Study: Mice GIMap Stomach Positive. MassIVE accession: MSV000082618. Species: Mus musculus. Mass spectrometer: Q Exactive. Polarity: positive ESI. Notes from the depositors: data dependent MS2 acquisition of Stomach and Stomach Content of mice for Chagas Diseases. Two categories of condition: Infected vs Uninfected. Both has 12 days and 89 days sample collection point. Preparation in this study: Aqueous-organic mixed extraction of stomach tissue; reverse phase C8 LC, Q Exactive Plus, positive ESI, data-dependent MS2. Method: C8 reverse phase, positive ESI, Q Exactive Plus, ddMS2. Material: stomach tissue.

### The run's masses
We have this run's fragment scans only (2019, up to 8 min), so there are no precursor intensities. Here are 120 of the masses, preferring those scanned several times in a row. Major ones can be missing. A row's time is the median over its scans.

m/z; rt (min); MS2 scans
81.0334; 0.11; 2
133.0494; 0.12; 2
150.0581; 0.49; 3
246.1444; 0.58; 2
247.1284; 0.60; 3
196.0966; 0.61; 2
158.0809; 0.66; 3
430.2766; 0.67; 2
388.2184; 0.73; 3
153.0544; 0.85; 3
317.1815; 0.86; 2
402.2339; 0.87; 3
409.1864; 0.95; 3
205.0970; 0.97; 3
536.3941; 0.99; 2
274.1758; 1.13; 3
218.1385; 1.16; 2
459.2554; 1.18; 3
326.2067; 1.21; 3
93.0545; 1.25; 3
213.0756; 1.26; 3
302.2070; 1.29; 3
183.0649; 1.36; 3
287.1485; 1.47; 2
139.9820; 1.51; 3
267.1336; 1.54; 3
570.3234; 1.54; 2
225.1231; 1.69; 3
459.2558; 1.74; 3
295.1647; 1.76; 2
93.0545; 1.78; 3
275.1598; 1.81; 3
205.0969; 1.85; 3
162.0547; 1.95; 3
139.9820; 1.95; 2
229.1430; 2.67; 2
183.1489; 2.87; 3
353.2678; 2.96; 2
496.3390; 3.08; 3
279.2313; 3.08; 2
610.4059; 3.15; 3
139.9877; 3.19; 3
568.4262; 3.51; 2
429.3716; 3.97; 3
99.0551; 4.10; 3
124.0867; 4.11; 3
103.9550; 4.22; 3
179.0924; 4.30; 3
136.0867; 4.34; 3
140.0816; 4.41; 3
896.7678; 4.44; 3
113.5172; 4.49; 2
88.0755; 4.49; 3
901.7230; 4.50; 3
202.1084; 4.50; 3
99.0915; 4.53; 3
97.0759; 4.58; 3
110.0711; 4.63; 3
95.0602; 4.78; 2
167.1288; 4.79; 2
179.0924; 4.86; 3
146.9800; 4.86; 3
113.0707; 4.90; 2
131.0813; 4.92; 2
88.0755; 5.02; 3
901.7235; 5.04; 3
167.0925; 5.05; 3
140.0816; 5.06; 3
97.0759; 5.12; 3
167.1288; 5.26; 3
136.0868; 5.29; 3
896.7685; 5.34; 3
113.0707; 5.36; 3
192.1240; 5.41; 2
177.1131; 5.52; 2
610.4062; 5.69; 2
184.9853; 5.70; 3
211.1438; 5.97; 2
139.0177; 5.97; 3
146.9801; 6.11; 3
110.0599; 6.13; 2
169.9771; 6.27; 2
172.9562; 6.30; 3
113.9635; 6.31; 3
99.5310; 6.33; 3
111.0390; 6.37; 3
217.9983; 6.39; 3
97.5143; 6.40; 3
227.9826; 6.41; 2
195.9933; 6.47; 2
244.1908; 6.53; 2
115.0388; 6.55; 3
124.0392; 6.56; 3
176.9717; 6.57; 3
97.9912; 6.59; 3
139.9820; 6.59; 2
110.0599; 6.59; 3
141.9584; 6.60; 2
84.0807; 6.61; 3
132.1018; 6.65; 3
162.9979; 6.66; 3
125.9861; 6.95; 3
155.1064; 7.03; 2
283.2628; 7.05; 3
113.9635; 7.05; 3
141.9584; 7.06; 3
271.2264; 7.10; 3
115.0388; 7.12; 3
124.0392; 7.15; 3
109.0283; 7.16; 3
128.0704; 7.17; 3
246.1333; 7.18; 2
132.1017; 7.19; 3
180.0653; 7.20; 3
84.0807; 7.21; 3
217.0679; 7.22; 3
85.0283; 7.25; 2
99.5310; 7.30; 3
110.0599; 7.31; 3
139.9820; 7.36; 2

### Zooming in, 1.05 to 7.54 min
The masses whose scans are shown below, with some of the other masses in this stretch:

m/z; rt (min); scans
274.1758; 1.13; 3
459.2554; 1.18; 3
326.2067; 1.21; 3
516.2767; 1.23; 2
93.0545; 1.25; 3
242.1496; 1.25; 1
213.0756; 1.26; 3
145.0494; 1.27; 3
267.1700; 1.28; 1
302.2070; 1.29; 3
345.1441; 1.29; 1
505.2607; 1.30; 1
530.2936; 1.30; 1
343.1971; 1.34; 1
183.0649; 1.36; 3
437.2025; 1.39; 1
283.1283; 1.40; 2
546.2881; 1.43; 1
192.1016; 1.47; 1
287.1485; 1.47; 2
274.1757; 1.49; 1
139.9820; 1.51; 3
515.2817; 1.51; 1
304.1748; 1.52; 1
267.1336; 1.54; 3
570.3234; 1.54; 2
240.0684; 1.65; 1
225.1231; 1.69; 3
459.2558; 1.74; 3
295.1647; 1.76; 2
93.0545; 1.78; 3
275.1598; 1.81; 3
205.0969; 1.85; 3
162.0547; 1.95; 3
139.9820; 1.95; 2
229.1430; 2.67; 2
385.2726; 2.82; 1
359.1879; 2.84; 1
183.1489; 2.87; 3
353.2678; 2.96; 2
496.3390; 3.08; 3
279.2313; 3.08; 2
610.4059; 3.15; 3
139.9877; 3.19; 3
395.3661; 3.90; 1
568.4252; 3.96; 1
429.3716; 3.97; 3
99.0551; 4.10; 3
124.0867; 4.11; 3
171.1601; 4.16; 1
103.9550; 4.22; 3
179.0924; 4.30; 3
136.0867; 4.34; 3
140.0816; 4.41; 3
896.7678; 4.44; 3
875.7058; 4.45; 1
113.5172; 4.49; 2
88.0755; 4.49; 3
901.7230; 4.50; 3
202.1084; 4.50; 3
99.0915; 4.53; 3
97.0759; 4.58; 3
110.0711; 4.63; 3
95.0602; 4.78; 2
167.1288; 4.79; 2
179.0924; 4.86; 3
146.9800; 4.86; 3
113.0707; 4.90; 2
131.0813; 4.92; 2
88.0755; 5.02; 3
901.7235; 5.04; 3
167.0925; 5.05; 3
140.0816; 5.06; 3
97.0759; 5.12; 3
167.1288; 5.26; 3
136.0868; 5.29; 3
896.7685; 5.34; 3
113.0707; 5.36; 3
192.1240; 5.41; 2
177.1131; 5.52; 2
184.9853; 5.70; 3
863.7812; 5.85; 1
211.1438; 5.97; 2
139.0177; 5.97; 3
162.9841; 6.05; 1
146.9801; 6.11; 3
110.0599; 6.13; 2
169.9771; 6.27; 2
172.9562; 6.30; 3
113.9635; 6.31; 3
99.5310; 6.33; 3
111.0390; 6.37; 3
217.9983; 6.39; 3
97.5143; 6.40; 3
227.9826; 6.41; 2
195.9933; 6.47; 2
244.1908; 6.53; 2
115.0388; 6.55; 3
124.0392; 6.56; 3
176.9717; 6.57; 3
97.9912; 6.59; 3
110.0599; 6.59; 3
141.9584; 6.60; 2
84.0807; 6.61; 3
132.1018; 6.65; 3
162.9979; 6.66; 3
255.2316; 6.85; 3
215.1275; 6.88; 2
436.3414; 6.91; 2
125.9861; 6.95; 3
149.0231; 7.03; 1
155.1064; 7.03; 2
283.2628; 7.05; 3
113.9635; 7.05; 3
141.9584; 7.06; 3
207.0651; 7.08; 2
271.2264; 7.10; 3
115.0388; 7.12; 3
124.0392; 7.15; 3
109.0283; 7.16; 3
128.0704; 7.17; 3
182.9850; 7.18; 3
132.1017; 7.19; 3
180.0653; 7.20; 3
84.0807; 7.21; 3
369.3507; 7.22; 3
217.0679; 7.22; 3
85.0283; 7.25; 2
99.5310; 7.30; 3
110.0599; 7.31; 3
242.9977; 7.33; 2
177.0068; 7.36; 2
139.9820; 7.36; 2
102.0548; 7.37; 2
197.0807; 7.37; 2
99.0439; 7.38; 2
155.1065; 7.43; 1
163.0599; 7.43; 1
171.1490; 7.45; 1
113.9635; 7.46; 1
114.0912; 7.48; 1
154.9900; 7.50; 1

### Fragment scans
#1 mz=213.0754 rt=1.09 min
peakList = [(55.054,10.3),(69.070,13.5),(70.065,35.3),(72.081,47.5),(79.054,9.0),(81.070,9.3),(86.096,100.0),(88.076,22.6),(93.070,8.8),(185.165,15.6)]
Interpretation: Small ions: 93.070 C7H9+, 81.070 C6H9+, 79.054 C6H7+, 70.065 C4H8N+, 69.070 C5H9+, 55.054 C4H7+. Possible markers: 70.065 (proline immonium).

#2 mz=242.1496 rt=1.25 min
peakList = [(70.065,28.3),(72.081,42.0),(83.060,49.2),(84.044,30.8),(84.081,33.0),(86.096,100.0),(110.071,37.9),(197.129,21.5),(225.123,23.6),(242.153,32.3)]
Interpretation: The ion is C11H20N3O3+. Confidence 0.97. Class: Carboxylic acids and derivatives.
Peak formulas, by exact mass: 70.065 C4H8N+; 72.081 C4H10N+; 83.060 C4H7N2+; 84.044 C4H6NO+; 84.081 C5H10N+; 86.096 C5H12N+; 110.071 C5H8N3+; 197.129 C10H17N2O2+ (CH3NO lost); 225.123 C11H17N2O3+ (NH3 lost)
Possible structures for C11H19N3O3 [M+H]+ (probability): CC(C)CC1NC(=O)C(CCC(N)=O)NC1=O, p=0.14; something else, p=0.86

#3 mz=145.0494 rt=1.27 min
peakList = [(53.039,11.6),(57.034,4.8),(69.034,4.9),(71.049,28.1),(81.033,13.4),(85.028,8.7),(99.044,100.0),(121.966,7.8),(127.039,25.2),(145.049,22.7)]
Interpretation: The ion is C6H9O4+. May be an in-source fragment. Confidence 1.00.
Peak formulas, by exact mass: 53.039 C4H5+ (C2H4O4 lost); 57.034 C3H5O+ (C3H4O3 lost); 69.034 C4H5O+ (C2H4O3 lost); 71.049 C4H7O+ (C2H2O3 lost); 81.033 C5H5O+ (CH2O2 + H2O lost); 85.028 C4H5O2+ (C2H4O2 lost); 99.044 C5H7O2+ (CH2O2 lost); 127.039 C6H7O3+ (H2O lost); 145.049 C6H9O4+ precursor

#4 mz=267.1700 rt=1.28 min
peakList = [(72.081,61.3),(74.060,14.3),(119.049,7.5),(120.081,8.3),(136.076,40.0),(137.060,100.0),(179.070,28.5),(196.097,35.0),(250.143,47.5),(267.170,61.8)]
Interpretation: The ion is C14H23N2O3+. Confidence 1.00. Class: Phenols.
Peak formulas, by exact mass: 72.081 C4H10N+; 74.060 C3H8NO+; 119.049 C8H7O+; 120.081 C8H10N+; 136.076 C8H10NO+; 137.060 C8H9O2+; 179.070 C10H11O3+ (C4H12N2 lost); 196.097 C10H14NO3+ (C4H9N lost); 250.143 C14H20NO3+ (NH3 lost); 267.170 C14H23N2O3+ precursor

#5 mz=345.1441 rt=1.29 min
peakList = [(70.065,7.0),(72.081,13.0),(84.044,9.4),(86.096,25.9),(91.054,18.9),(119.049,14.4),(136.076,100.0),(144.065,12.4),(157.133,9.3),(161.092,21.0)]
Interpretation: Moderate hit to Tyr-Tyr, NC(Cc1ccc(O)cc1)C(=O)NC(Cc1ccc(O)cc1)C(=O)O; C18H20N2O5 as [M+H]+. The formula is firmer than the structure.
Peak formulas, by exact mass: 91.054 C7H7+; 119.049 C8H7O+; 136.076 C8H10NO+

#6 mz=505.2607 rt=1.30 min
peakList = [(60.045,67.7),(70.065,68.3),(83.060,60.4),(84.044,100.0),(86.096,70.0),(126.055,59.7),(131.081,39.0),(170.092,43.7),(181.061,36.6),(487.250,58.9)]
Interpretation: Likely formula C20H36N6O9 ([M+H]+, ion C20H37N6O9+). Confidence 0.98.
Peak formulas, by exact mass: 60.045 C2H6NO+; 70.065 C4H8N+; 83.060 C4H7N2+; 84.044 C4H6NO+; 86.096 C5H12N+; 126.055 C6H8NO2+; 131.081 C5H11N2O2+; 170.092 C7H12N3O2+; 181.061 C8H9N2O3+; 487.250 C20H35N6O8+ (H2O lost)
Possible structures for C20H36N6O9 [M+H]+ (probability): CC(C)CC(NC(=O)C(C)NC(=O)C(CO)NC(=O)C(CO)NC(=O)C(N)CCC(N)=O)C(=O)O (in silico), p=0.15; something else, p=0.85

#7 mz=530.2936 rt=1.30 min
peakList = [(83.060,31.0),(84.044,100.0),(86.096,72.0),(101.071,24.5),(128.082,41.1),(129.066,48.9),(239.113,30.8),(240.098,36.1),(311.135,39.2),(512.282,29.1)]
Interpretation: Likely formula C22H39N7O8 ([M+H]+, ion C22H40N7O8+). Confidence 0.98. Class: Polypeptides.
Peak formulas, by exact mass: 83.060 C4H7N2+; 84.044 C4H6NO+; 86.096 C5H12N+; 101.071 C4H9N2O+; 128.082 C5H10N3O+; 129.066 C5H9N2O2+; 239.113 C10H15N4O3+; 240.098 C10H14N3O4+; 311.135 C13H19N4O5+; 512.282 C22H38N7O7+ (H2O lost)

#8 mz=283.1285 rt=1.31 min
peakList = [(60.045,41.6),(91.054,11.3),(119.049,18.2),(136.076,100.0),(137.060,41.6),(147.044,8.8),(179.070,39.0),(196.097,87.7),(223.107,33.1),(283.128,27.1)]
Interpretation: Level 3: related to the [M+H]+ ion of Ser-Tyr, NC(CO)C(=O)NC(Cc1ccc(O)cc1)C(=O)O, with +CH2 (+14.0157 Da). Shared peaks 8, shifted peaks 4. Ion C13H19N2O5+, neutral C13H18N2O5. Suggests one more CH2 (methylated form or homolog). The formula is firmer than the structure.
Peak formulas, by exact mass: 60.045 C2H6NO+; 119.049 C8H7O+; 136.076 C8H10NO+; 137.060 C8H9O2+; 147.044 C9H7O2+; 179.070 C10H11O3+; 196.097 C10H14NO3+ (C3H5NO2 lost); 223.107 C11H15N2O3+ (C2H4O2 lost); 283.128 C13H19N2O5+ precursor

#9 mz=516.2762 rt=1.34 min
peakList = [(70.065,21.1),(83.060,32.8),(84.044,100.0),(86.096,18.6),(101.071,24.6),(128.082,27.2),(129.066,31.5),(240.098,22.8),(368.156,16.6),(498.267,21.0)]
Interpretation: Likely formula C21H37N7O8 ([M+H]+, ion C21H38N7O8+). Confidence 0.95. Class: Polypeptides.
Peak formulas, by exact mass: 70.065 C4H8N+; 83.060 C4H7N2+; 84.044 C4H6NO+; 86.096 C5H12N+; 101.071 C4H9N2O+; 128.082 C5H10N3O+; 129.066 C5H9N2O2+; 240.098 C10H14N3O4+; 368.156 C15H22N5O6+; 498.267 C21H36N7O7+ (H2O lost)
Possible structures for C21H37N7O8 [M+H]+ (probability): CC(C)CC(NC(=O)C(CCC(N)=O)NC(=O)C(CCC(N)=O)NC(=O)C(N)CCC(N)=O)C(=O)O (in silico), p=0.07; CCC(C)C(NC(=O)C(CCC(N)=O)NC(=O)C(CCC(N)=O)NC(=O)C(N)CCC(N)=O)C(=O)O (in silico), p=0.05; something else, p=0.88

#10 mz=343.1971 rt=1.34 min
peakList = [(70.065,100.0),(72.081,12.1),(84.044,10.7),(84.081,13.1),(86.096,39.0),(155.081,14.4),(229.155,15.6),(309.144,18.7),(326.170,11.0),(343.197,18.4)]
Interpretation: Likely formula C15H26N4O5 ([M+H]+, ion C15H27N4O5+). Confidence 0.97. Class: Carboxylic acids and derivatives.
Peak formulas, by exact mass: 70.065 C4H8N+; 72.081 C4H10N+; 84.044 C4H6NO+; 84.081 C5H10N+; 86.096 C5H12N+; 155.081 C7H11N2O2+; 229.155 C11H21N2O3+; 326.170 C15H24N3O5+ (NH3 lost); 343.197 C15H27N4O5+ precursor
Possible structures for C15H26N4O5 [M+H]+ (probability): Asn-Ile-Pro, CCC(C)C(NC(=O)C(N)CC(N)=O)C(=O)N1CCCC1C(=O)O, p=0.12; Asn-Leu-Pro, CC(C)CC(NC(=O)C(N)CC(N)=O)C(=O)N1CCCC1C(=O)O, p=0.05; something else, p=0.83

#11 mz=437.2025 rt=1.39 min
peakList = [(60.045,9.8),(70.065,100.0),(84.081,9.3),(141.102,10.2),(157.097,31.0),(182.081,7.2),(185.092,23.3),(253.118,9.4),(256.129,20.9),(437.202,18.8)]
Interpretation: Likely formula C20H28N4O7 ([M+H]+, ion C20H29N4O7+). Confidence 1.00. Class: Polypeptides.
Peak formulas, by exact mass: 60.045 C2H6NO+; 70.065 C4H8N+; 84.081 C5H10N+; 141.102 C7H13N2O+; 157.097 C7H13N2O2+; 182.081 C9H12NO3+; 185.092 C8H13N2O3+; 253.118 C12H17N2O4+; 256.129 C11H18N3O4+; 437.202 C20H29N4O7+ precursor
Possible structures for C20H28N4O7 [M+H]+ (probability): CC(NC(=O)C1CCCN1C(=O)C(N)CO)C(=O)NC(Cc1ccc(O)cc1)C(=O)O (in silico), p=0.22; something else, p=0.78

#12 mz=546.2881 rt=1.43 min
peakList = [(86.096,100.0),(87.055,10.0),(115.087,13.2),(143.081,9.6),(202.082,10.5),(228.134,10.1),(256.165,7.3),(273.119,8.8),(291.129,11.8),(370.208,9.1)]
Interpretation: Likely formula C22H39N7O9 ([M+H]+, ion C22H40N7O9+). Confidence 0.99. Class: Polypeptides.
Peak formulas, by exact mass: 86.096 C5H12N+; 87.055 C3H7N2O+; 115.087 C5H11N2O+; 143.081 C6H11N2O2+; 202.082 C7H12N3O4+; 228.134 C10H18N3O3+; 256.165 C12H22N3O3+; 273.119 C10H17N4O5+; 291.129 C10H19N4O6+
Possible structures for C22H39N7O9 [M+H]+ (probability): CC(C)CC(NC(=O)C(C)NC(=O)C(C)N)C(=O)NC(CC(N)=O)C(=O)NC(CO)C(=O)NC(C)C(=O)O (in silico), p=0.14; something else, p=0.86

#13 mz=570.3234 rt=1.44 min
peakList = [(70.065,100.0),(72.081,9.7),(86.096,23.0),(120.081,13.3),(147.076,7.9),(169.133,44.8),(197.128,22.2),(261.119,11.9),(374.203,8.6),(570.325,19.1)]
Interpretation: Likely formula C25H43N7O8 ([M+H]+, ion C25H44N7O8+). Confidence 1.00. Class: Polypeptides.
Peak formulas, by exact mass: 70.065 C4H8N+; 72.081 C4H10N+; 86.096 C5H12N+; 120.081 C8H10N+; 147.076 C5H11N2O3+; 169.133 C9H17N2O+; 197.128 C10H17N2O2+; 261.119 C9H17N4O5+; 374.203 C15H28N5O6+; 570.325 C25H44N7O8+ precursor
Possible structures for C25H43N7O8 [M+H]+ (probability): CCC(C)C(NC(=O)C(NC(=O)C1CCCN1)C(C)C)C(=O)NC(CC(N)=O)C(=O)NC(CCC(N)=O)C(=O)O (in silico), p=0.16; something else, p=0.84

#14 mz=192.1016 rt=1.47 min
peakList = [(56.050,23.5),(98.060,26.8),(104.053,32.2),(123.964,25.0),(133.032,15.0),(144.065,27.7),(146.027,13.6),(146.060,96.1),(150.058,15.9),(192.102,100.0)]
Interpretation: The ion is C11H14NO2+. Confidence 0.94.
Peak formulas, by exact mass: 56.050 C3H6N+; 98.060 C5H8NO+ (C6H6O lost); 146.060 C9H8NO+ (C2H6O lost); 192.102 C11H14NO2+ precursor

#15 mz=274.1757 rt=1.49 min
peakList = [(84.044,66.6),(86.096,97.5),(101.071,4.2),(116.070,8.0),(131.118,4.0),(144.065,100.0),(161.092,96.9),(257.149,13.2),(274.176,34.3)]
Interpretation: Likely formula C12H23N3O4 ([M+H]+, ion C12H24N3O4+). Confidence 1.00. Class: Carboxylic acids and derivatives.
Peak formulas, by exact mass: 84.044 C4H6NO+; 86.096 C5H12N+; 101.071 C4H9N2O+; 116.070 C5H10NO2+; 131.118 C6H15N2O+; 144.065 C6H10NO3+; 161.092 C6H13N2O3+; 257.149 C12H21N2O4+ (NH3 lost); 274.176 C12H24N3O4+ precursor
Possible structures for C12H23N3O4 [M+H]+ (probability): COC(=O)C(CCC(N)=O)NC(=O)C(N)CC(C)C (in silico), p=0.13; CCC(C)C(N)C(=O)NC(CCC(N)=O)C(=O)OC (in silico), p=0.05; something else, p=0.82

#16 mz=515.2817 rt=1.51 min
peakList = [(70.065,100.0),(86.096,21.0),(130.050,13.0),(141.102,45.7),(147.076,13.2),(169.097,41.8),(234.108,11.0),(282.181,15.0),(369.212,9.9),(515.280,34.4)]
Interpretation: Likely formula C22H38N6O8 ([M+H]+, ion C22H39N6O8+). Confidence 1.00. Class: Polypeptides.
Peak formulas, by exact mass: 70.065 C4H8N+; 86.096 C5H12N+; 130.050 C5H8NO3+; 141.102 C7H13N2O+; 147.076 C5H11N2O3+; 169.097 C8H13N2O2+; 234.108 C8H16N3O5+; 282.181 C14H24N3O3+; 369.212 C17H29N4O5+; 515.280 C22H39N6O8+ precursor
Possible structures for C22H38N6O8 [M+H]+ (probability): CC(C)CC(NC(=O)C(C)NC(=O)C1CCCN1)C(=O)NC(CO)C(=O)NC(CCC(N)=O)C(=O)O (in silico), p=0.15; something else, p=0.85

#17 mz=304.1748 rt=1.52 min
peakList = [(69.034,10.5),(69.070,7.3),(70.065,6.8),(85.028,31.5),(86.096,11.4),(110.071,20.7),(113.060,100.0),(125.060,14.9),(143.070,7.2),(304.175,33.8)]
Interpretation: The ion is C14H26NO6+. Confidence 0.99.
Peak formulas, by exact mass: 69.034 C4H5O+; 69.070 C5H9+; 70.065 C4H8N+; 85.028 C4H5O2+; 86.096 C5H12N+; 113.060 C6H9O2+; 125.060 C7H9O2+; 143.070 C7H11O3+; 304.175 C14H26NO6+ precursor

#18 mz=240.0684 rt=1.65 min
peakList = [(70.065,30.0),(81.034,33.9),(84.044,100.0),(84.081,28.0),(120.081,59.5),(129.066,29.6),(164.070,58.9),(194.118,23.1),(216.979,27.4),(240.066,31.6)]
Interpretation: Small ions: 120.081 C8H10N+, 84.081 C5H10N+, 84.044 C4H6NO+, 81.034 C5H5O+, 70.065 C4H8N+. Possible markers: 120.081 (phenylalanine immonium), 84.081 (lysine or pipecolate immonium), 84.044 (glutamate or glutamine fragment). Tentative formulas, best first: C11H14NO3S+, score 0.24.

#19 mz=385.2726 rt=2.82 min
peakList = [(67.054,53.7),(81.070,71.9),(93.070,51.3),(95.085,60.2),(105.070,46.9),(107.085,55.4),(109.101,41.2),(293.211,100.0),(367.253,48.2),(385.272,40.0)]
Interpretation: Tentative composition C25H37O3+. Confidence 0.80.
Peak formulas, by exact mass: 67.054 C5H7+; 81.070 C6H9+; 93.070 C7H9+; 95.085 C7H11+; 105.070 C8H9+; 107.085 C8H11+; 109.101 C8H13+; 293.211 C18H29O3+ (C7H8 lost); 385.272 C25H37O3+ precursor

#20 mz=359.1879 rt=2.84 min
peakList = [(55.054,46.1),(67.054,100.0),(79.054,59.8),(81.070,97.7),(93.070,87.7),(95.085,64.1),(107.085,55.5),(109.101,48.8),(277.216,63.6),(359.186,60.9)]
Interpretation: Small ions: 109.101 C8H13+, 107.085 C8H11+, 95.085 C7H11+, 93.070 C7H9+, 81.070 C6H9+, 79.054 C6H7+, 67.054 C5H7+, 55.054 C4H7+. Tentative formulas, best first: C21H28ClN2O+, score 0.15.

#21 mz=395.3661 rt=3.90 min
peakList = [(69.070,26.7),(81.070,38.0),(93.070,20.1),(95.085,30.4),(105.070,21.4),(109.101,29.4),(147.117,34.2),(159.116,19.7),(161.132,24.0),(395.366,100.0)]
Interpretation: Likely formula C29H50O2 ([M+H-2H2O]+, ion C29H47+). Confidence 0.84. Class: Steroids and steroid derivatives.
Peak formulas, by exact mass: 69.070 C5H9+; 81.070 C6H9+; 93.070 C7H9+; 95.085 C7H11+; 105.070 C8H9+; 109.101 C8H13+; 147.117 C11H15+; 159.116 C12H15+; 161.132 C12H17+; 395.366 C29H47+ precursor

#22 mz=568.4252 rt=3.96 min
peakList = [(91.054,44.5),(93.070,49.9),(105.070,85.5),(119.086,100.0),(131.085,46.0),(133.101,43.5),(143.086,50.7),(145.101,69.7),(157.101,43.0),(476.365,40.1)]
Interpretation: Small ions: 157.101 C12H13+, 145.101 C11H13+, 143.086 C11H11+, 133.101 C10H13+, 131.085 C10H11+, 119.086 C9H11+, 105.070 C8H9+, 93.070 C7H9+, 91.054 C7H7+. Possible markers: 91.054 (benzyl or tropylium). Tentative formulas, best first: C38H54N3O+, score 0.43.

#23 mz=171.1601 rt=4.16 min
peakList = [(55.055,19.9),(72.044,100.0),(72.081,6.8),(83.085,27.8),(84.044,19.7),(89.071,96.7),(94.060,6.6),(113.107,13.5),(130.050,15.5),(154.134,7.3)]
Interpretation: Tentative composition C8H19N4+. The call may need more than this one scan.

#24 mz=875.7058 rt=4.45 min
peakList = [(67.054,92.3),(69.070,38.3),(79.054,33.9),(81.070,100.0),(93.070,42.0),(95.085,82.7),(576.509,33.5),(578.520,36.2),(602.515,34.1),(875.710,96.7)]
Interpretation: Tentative composition C55H96NaO6+.
Peak formulas, by exact mass: 67.054 C5H7+; 69.070 C5H9+; 79.054 C6H7+; 81.070 C6H9+; 93.070 C7H9+; 95.085 C7H11+; 875.710 C55H96NaO6+ precursor

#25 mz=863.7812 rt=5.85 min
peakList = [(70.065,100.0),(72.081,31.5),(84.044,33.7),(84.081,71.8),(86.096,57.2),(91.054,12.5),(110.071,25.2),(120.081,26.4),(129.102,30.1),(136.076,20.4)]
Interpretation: Small ions: 136.076 C8H10NO+, 129.102 C6H13N2O+, 120.081 C8H10N+, 110.071 C5H8N3+, 91.054 C7H7+, 86.096 C5H12N+, 84.081 C5H10N+, 84.044 C4H6NO+, 72.081 C4H10N+, 70.065 C4H8N+. Possible markers: 136.076 (tyrosine immonium), 120.081 (phenylalanine immonium), 110.071 (histidine immonium).

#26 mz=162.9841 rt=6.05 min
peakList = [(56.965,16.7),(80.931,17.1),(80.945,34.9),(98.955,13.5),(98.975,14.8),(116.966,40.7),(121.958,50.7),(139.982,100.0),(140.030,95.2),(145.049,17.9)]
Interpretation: Likely inorganic or metal-containing ion. A better scan would help confirm this. Confidence 0.78.

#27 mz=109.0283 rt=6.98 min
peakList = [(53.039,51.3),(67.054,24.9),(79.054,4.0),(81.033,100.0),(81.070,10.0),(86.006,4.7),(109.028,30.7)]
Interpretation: The ion is C6H5O2+. Confidence 1.00.
Peak formulas, by exact mass: 53.039 C4H5+ (C2O2 lost); 81.033 C5H5O+ (CO lost); 109.028 C6H5O2+ precursor
Possible structures (probability): 5-Hydroxymethyl-2-furancarboxaldehyde, O=Cc1ccc(CO)o1 as [M+H-H2O]+, p=0.21; 1,4-benzoquinone, O=C1C=CC(=O)C=C1 as [M+H]+, p=0.04; something else, p=0.75

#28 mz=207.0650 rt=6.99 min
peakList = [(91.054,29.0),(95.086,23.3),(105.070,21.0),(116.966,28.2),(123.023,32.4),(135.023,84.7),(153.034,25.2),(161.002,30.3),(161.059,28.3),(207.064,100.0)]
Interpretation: The ion is C11H11O4+. Confidence 0.95.
Peak formulas, by exact mass: 91.054 C7H7+; 105.070 C8H9+; 161.059 C10H9O2+ (CH2O2 lost); 207.064 C11H11O4+ precursor

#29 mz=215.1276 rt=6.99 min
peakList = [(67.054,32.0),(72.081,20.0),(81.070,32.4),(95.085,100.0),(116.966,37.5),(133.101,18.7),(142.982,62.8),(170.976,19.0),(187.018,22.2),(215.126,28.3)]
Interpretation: Likely formula C11H18O4 ([M+H]+, ion C11H19O4+). Confidence 0.82.
Peak formulas, by exact mass: 67.054 C5H7+; 81.070 C6H9+; 95.085 C7H11+; 133.101 C10H13+; 215.126 C11H19O4+ precursor

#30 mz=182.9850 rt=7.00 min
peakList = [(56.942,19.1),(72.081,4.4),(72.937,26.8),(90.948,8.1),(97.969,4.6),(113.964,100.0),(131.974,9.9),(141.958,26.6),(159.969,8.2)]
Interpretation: Likely inorganic or metal-containing ion. Confidence 0.80.

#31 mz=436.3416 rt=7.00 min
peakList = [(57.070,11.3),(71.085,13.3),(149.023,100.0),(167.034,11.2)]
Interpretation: Likely formula C26H42O4 ([M+NH4]+, ion C26H46NO4+). Confidence 0.93. Class: Benzene and substituted derivatives.
Peak formulas, by exact mass: 57.070 C4H9+; 71.085 C5H11+; 149.023 C8H5O3+; 167.034 C8H7O4+
Possible structures for C26H42O4 [M+NH4]+ (probability): Dinonyl phthalate, CCCCCCCCCOC(=O)c1ccccc1C(=O)OCCCCCCCCC, p=0.11; Octyl decyl phthalate, CCCCCCCCCCOC(=O)c1ccccc1C(=O)OCCCCCCCC, p=0.05; 1-O-heptyl 2-O-undecyl benzene-1,2-dicarboxylate, CCCCCCCCCCCOC(=O)c1ccccc1C(=O)OCCCCCCC, p=0.04; bis(2-ethylheptyl) benzene-1,2-dicarboxylate, CCCCCC(CC)COC(=O)c1ccccc1C(=O)OCC(CC)CCCCC, p=0.03; something else, p=0.77

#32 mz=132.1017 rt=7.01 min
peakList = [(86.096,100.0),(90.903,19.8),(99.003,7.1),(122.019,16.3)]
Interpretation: Likely formula C6H13NO2 ([M+H]+, ion C6H14NO2+). Confidence 0.99. Class: Carboxylic acids and derivatives.
Peak formulas, by exact mass: 86.096 C5H12N+ (CH2O2 lost)
Possible structures for C6H13NO2 [M+H]+ (probability): Leucine, CC(C)CC(N)C(=O)O, p=0.15; Isoleucine, CCC(C)C(N)C(=O)O, p=0.13; Norleucine, CCCCC(N)C(=O)O, p=0.03; something else, p=0.69

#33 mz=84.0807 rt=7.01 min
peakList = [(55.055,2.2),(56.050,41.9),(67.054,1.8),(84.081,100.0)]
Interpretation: The ion is C5H10N+. Confidence 1.00.
Peak formulas, by exact mass: 55.055 C4H7+ (CH3N lost); 56.050 C3H6N+ (C2H4 lost); 67.054 C5H7+ (NH3 lost); 84.081 C5H10N+ precursor

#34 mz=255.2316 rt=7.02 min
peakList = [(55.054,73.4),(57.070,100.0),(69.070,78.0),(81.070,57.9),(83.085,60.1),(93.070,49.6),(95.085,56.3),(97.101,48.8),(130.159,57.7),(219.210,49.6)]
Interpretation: The ion is C16H31O2+. Confidence 1.00. Class: Fatty Acyls.
Peak formulas, by exact mass: 55.054 C4H7+; 57.070 C4H9+; 69.070 C5H9+; 81.070 C6H9+; 83.085 C6H11+; 93.070 C7H9+; 95.085 C7H11+; 97.101 C7H13+; 219.210 C16H27+ (2 H2O lost)

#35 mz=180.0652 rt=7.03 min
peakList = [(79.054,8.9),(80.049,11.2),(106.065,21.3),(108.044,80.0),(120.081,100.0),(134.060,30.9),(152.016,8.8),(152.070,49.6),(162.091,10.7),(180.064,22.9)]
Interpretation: The ion is C9H10NO3+. Confidence 1.00.
Peak formulas, by exact mass: 79.054 C6H7+; 80.049 C5H6N+; 106.065 C7H8N+ (C2H2O3 lost); 108.044 C6H6NO+ (C3H4O2 lost); 134.060 C8H8NO+ (CH2O2 lost); 152.070 C8H10NO2+ (CO lost); 180.064 C9H10NO3+ precursor
Possible structures (probability): alapyridaine, CC(C(=O)[O-])[n+]1cc(O)ccc1CO as [M+H-H2O]+, p=0.04; 2-[2-formyl-5-(hydroxymethyl)pyrrol-1-yl]propanoic acid, CC(C(=O)O)n1c(C=O)ccc1CO as [M+H-H2O]+ (in silico), p=0.04; CC1C(=O)OCc2ccc(C=O)n21 as [M+H]+, p=0.03; something else, p=0.89

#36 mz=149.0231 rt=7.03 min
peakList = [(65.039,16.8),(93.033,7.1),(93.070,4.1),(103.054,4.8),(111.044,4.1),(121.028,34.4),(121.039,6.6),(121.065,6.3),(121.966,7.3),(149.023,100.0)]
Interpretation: The ion is C8H5O3+. May be an in-source fragment. Confidence 1.00.
Peak formulas, by exact mass: 65.039 C5H5+ (C3O3 lost); 93.033 C6H5O+ (C2O2 lost); 121.028 C7H5O2+ (CO lost); 149.023 C8H5O3+ precursor

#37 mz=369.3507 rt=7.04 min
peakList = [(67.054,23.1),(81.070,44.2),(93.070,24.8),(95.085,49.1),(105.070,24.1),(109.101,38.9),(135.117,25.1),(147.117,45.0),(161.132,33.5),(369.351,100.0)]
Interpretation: The ion is C27H45+. Confidence 1.00. Class: Steroids and steroid derivatives.
Peak formulas, by exact mass: 67.054 C5H7+; 81.070 C6H9+; 93.070 C7H9+; 95.085 C7H11+; 105.070 C8H9+; 109.101 C8H13+; 135.117 C10H15+; 147.117 C11H15+; 161.132 C12H17+; 369.351 C27H45+ precursor

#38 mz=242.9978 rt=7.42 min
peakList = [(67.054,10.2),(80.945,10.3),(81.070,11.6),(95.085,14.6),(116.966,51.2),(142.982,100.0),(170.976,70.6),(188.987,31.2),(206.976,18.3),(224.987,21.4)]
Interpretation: Mass differences fit H2O to 224.987, 2 H2O to 206.976, C6H10O5 to 80.945.

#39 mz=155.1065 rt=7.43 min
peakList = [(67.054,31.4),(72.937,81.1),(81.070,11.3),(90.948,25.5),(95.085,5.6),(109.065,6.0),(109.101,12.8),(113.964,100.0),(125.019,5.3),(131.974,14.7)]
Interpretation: Likely formula C9H14O2 ([M+H]+, ion C9H15O2+). Much of the strong signal is not assigned to this ion.

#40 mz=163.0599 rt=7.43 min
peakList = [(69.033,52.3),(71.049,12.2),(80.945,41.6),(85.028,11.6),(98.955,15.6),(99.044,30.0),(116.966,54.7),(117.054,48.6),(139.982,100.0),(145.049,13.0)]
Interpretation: The ion is C6H11O5+. Much of the strong signal is not assigned to this ion.

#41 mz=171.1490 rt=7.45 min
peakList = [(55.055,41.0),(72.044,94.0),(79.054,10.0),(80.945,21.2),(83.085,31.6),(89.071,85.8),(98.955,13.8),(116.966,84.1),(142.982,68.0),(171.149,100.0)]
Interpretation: Likely formula C9H18N2O ([M+H]+, ion C9H19N2O+). Confidence 0.84.
Peak formulas, by exact mass: 55.055 C4H7+; 72.044 C3H6NO+ (C6H13N lost); 79.054 C6H7+; 83.085 C6H11+ (C3H8N2O lost); 89.071 C3H9N2O+ (C6H10 lost); 171.149 C9H19N2O+ precursor
Possible structures for C9H18N2O [M+H]+ (probability): 3-Cyclohexyl-1,1-dimethylurea, CN(C)C(=O)NC1CCCCC1, p=0.13; something else, p=0.87

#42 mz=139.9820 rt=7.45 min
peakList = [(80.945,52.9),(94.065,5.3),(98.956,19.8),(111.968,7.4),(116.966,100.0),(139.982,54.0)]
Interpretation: Likely inorganic or metal-containing ion. Confidence 0.80.

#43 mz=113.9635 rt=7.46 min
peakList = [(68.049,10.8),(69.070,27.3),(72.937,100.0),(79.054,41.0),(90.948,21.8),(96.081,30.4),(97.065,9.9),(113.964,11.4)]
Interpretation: Probably not a sample metabolite as such: iron adduct ion, FeC2H4NO+. Confidence 0.97.

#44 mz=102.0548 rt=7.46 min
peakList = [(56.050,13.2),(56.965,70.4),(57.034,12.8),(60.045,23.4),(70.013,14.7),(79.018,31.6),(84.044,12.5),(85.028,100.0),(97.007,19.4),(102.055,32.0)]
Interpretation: Likely formula C4H7NO2 ([M+H]+, ion C4H8NO2+). Confidence 0.72.
Peak formulas, by exact mass: 56.050 C3H6N+ (CH2O2 lost); 57.034 C3H5O+ (CH3NO lost); 60.045 C2H6NO+ (C2H2O lost); 84.044 C4H6NO+ (H2O lost); 85.028 C4H5O2+ (NH3 lost); 102.055 C4H8NO2+ precursor
Possible structures for C4H7NO2 [M+H]+ (probability): Acetoacetamide, CC(=O)CC(N)=O, p=0.17; something else, p=0.83

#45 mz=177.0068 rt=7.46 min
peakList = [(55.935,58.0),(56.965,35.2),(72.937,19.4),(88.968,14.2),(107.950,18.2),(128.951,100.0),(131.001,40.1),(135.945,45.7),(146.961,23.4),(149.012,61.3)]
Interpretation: Likely inorganic or metal-containing ion. Confidence 0.80.

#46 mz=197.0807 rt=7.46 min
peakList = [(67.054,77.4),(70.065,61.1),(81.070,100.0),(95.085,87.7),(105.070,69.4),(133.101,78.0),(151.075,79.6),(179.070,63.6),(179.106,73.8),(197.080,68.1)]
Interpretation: Mass differences fit H2O to 179.070, CH2O2 to 151.075. Small ions: 151.075 C9H11O2+, 105.070 C8H9+, 95.085 C7H11+, 81.070 C6H9+, 67.054 C5H7+.

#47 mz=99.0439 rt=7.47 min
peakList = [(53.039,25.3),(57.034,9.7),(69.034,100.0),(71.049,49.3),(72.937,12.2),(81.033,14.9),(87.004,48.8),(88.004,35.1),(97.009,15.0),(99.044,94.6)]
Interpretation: Tentative composition C5H7O2+. Confidence 0.64.
Peak formulas, by exact mass: 53.039 C4H5+ (CH2O2 lost); 57.034 C3H5O+ (C2H2O lost); 69.034 C4H5O+ (CH2O lost); 71.049 C4H7O+ (CO lost); 81.033 C5H5O+ (H2O lost); 99.044 C5H7O2+ precursor
Possible structures (probability): 4-methylfuran-3-one, CC1=COCC1=O as [M+H]+, p=0.06; Levulinic acid, CC(=O)CCC(=O)O as [M+H-H2O]+, p=0.04; something else, p=0.90

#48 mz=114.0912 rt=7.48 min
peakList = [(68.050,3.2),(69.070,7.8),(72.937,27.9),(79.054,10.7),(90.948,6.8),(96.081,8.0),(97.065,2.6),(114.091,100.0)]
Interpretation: Likely formula C6H11NO ([M+H]+, ion C6H12NO+).

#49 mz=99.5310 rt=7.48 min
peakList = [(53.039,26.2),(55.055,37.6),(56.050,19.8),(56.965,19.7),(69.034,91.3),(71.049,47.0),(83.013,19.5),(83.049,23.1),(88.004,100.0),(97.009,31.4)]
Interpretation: Unknown.

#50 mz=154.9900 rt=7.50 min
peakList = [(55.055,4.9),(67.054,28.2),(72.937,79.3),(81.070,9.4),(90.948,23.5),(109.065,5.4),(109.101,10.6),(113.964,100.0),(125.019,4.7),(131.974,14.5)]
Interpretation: Probably not a sample metabolite as such: iron adduct ion, FeC4H7N2O+. Confidence 0.91.

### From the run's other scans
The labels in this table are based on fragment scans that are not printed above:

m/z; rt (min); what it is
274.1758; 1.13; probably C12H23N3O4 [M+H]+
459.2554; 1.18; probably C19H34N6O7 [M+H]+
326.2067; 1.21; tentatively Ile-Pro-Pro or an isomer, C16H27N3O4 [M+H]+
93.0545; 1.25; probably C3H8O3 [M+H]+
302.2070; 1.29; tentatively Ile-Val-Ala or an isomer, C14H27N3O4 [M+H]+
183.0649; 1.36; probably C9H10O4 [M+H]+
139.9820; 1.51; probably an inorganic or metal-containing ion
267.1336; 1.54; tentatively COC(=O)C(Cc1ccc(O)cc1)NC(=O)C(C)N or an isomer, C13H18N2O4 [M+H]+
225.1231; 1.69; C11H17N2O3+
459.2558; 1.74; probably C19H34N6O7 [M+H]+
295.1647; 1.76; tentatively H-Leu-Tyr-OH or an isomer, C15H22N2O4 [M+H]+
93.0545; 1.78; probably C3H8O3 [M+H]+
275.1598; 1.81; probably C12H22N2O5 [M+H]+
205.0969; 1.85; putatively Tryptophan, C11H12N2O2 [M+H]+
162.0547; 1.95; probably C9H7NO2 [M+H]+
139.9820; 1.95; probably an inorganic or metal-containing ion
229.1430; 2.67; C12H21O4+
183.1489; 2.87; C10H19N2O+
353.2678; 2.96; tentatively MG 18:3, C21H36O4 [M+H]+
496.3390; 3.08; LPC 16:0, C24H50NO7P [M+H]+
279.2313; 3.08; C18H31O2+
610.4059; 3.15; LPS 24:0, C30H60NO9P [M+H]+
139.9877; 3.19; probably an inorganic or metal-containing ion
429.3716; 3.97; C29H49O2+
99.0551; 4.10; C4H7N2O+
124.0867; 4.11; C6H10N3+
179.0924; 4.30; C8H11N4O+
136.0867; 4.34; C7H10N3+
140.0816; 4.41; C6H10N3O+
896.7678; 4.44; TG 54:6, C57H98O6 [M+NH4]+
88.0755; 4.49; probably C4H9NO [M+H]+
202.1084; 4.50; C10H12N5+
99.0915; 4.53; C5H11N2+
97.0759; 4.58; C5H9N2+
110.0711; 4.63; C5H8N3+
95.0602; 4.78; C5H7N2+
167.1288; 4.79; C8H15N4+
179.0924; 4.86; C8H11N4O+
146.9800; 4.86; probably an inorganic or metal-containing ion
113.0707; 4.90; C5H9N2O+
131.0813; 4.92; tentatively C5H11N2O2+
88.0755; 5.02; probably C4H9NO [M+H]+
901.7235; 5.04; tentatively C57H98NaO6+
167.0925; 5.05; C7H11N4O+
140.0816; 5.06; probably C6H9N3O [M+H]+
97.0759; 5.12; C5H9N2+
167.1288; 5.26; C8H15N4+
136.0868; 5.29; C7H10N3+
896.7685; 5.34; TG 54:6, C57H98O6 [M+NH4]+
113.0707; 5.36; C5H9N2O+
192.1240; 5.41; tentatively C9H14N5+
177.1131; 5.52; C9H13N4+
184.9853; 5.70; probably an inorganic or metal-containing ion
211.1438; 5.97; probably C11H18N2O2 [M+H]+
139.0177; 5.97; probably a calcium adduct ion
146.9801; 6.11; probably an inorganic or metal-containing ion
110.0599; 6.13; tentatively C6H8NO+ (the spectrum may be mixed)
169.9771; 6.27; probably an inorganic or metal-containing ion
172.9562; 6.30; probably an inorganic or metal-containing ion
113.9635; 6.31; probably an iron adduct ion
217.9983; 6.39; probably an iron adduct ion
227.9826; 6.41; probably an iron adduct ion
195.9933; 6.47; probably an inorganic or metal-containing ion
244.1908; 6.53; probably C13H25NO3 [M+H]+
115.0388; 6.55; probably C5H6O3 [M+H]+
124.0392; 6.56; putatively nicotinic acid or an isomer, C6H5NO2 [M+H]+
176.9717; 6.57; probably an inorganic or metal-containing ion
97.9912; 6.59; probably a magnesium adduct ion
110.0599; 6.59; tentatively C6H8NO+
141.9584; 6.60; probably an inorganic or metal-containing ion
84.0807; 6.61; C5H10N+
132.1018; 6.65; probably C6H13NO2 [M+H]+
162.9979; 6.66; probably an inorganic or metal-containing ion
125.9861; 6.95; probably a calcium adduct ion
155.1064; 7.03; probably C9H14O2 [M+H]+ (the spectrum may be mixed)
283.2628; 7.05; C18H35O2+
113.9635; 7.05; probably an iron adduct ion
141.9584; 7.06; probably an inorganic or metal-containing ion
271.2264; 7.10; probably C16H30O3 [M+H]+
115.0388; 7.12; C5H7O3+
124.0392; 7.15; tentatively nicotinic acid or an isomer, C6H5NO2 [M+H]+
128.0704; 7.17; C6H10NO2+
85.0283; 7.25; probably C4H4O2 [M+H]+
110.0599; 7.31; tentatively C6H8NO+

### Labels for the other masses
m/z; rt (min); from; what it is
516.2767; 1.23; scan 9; probably C21H37N7O8 [M+H]+
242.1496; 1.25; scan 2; C11H20N3O3+
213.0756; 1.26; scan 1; no label
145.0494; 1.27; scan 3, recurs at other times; C6H9O4+ (perhaps background, or a peak's tail)
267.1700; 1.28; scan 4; C14H23N2O3+
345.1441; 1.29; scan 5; tentatively Tyr-Tyr or an isomer, C18H20N2O5 [M+H]+
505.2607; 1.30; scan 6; probably C20H36N6O9 [M+H]+
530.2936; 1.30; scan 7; probably C22H39N7O8 [M+H]+
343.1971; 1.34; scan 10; probably C15H26N4O5 [M+H]+
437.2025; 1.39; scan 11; probably C20H28N4O7 [M+H]+
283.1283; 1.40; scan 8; probably C13H18N2O5 [M+H]+
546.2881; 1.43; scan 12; probably C22H39N7O9 [M+H]+
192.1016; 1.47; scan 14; C11H14NO2+
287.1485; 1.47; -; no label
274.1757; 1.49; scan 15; probably C12H23N3O4 [M+H]+
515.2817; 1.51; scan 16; probably C22H38N6O8 [M+H]+
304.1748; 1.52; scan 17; C14H26NO6+
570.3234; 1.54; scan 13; probably C25H43N7O8 [M+H]+
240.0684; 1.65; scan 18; no label
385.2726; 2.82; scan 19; tentatively C25H37O3+
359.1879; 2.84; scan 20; no label
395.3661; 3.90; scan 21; probably C29H50O2 [M+H-2H2O]+
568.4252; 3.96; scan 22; no label
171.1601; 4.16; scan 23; tentatively C8H19N4+
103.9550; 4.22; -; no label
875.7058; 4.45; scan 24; tentatively C55H96NaO6+
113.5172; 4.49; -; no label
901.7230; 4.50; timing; probably [M+Na]+ of the molecule that gives 896.7678 (TG 54:6)
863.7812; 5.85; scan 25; no label
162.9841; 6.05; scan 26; probably an inorganic or metal-containing ion
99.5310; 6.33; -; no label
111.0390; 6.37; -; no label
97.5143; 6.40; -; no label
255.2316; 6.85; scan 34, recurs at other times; C16H31O2+ (perhaps background, or a peak's tail)
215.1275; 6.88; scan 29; probably C11H18O4 [M+H]+
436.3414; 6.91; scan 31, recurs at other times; probably C26H42O4 [M+NH4]+ (perhaps background, or a peak's tail)
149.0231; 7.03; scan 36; C8H5O3+
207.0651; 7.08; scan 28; C11H11O4+
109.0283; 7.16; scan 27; C6H5O2+
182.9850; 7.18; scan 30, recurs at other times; probably an inorganic or metal-containing ion (perhaps background, or a peak's tail)
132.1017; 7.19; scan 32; probably C6H13NO2 [M+H]+
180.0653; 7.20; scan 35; C9H10NO3+
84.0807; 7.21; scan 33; C5H10N+
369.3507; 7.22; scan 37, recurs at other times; C27H45+ (perhaps background, or a peak's tail)
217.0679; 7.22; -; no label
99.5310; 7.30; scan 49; no label
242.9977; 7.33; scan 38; no label
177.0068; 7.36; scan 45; probably an inorganic or metal-containing ion
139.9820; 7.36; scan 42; probably an inorganic or metal-containing ion
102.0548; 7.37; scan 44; probably C4H7NO2 [M+H]+
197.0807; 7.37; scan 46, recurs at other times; no label (perhaps background, or a peak's tail)
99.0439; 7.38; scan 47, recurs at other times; tentatively C5H7O2+ (perhaps background, or a peak's tail)
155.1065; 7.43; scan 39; probably C9H14O2 [M+H]+ (the spectrum may be mixed)
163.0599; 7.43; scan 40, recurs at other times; probably C6H11O5+ (the spectrum may be mixed) (perhaps background, or a peak's tail)
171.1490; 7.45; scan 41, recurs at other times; probably C9H18N2O [M+H]+ (perhaps background, or a peak's tail)
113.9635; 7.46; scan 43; probably an iron adduct ion
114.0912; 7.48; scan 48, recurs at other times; probably C6H11NO [M+H]+ (perhaps background, or a peak's tail)
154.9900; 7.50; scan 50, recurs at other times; probably an iron adduct ion (perhaps background, or a peak's tail)

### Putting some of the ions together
- At 4.44 min, 2 masses probably come from one molecule, TG 54:6 (C57H98O6): 896.7678 [M+NH4]+ and 901.7230 [M+Na]+.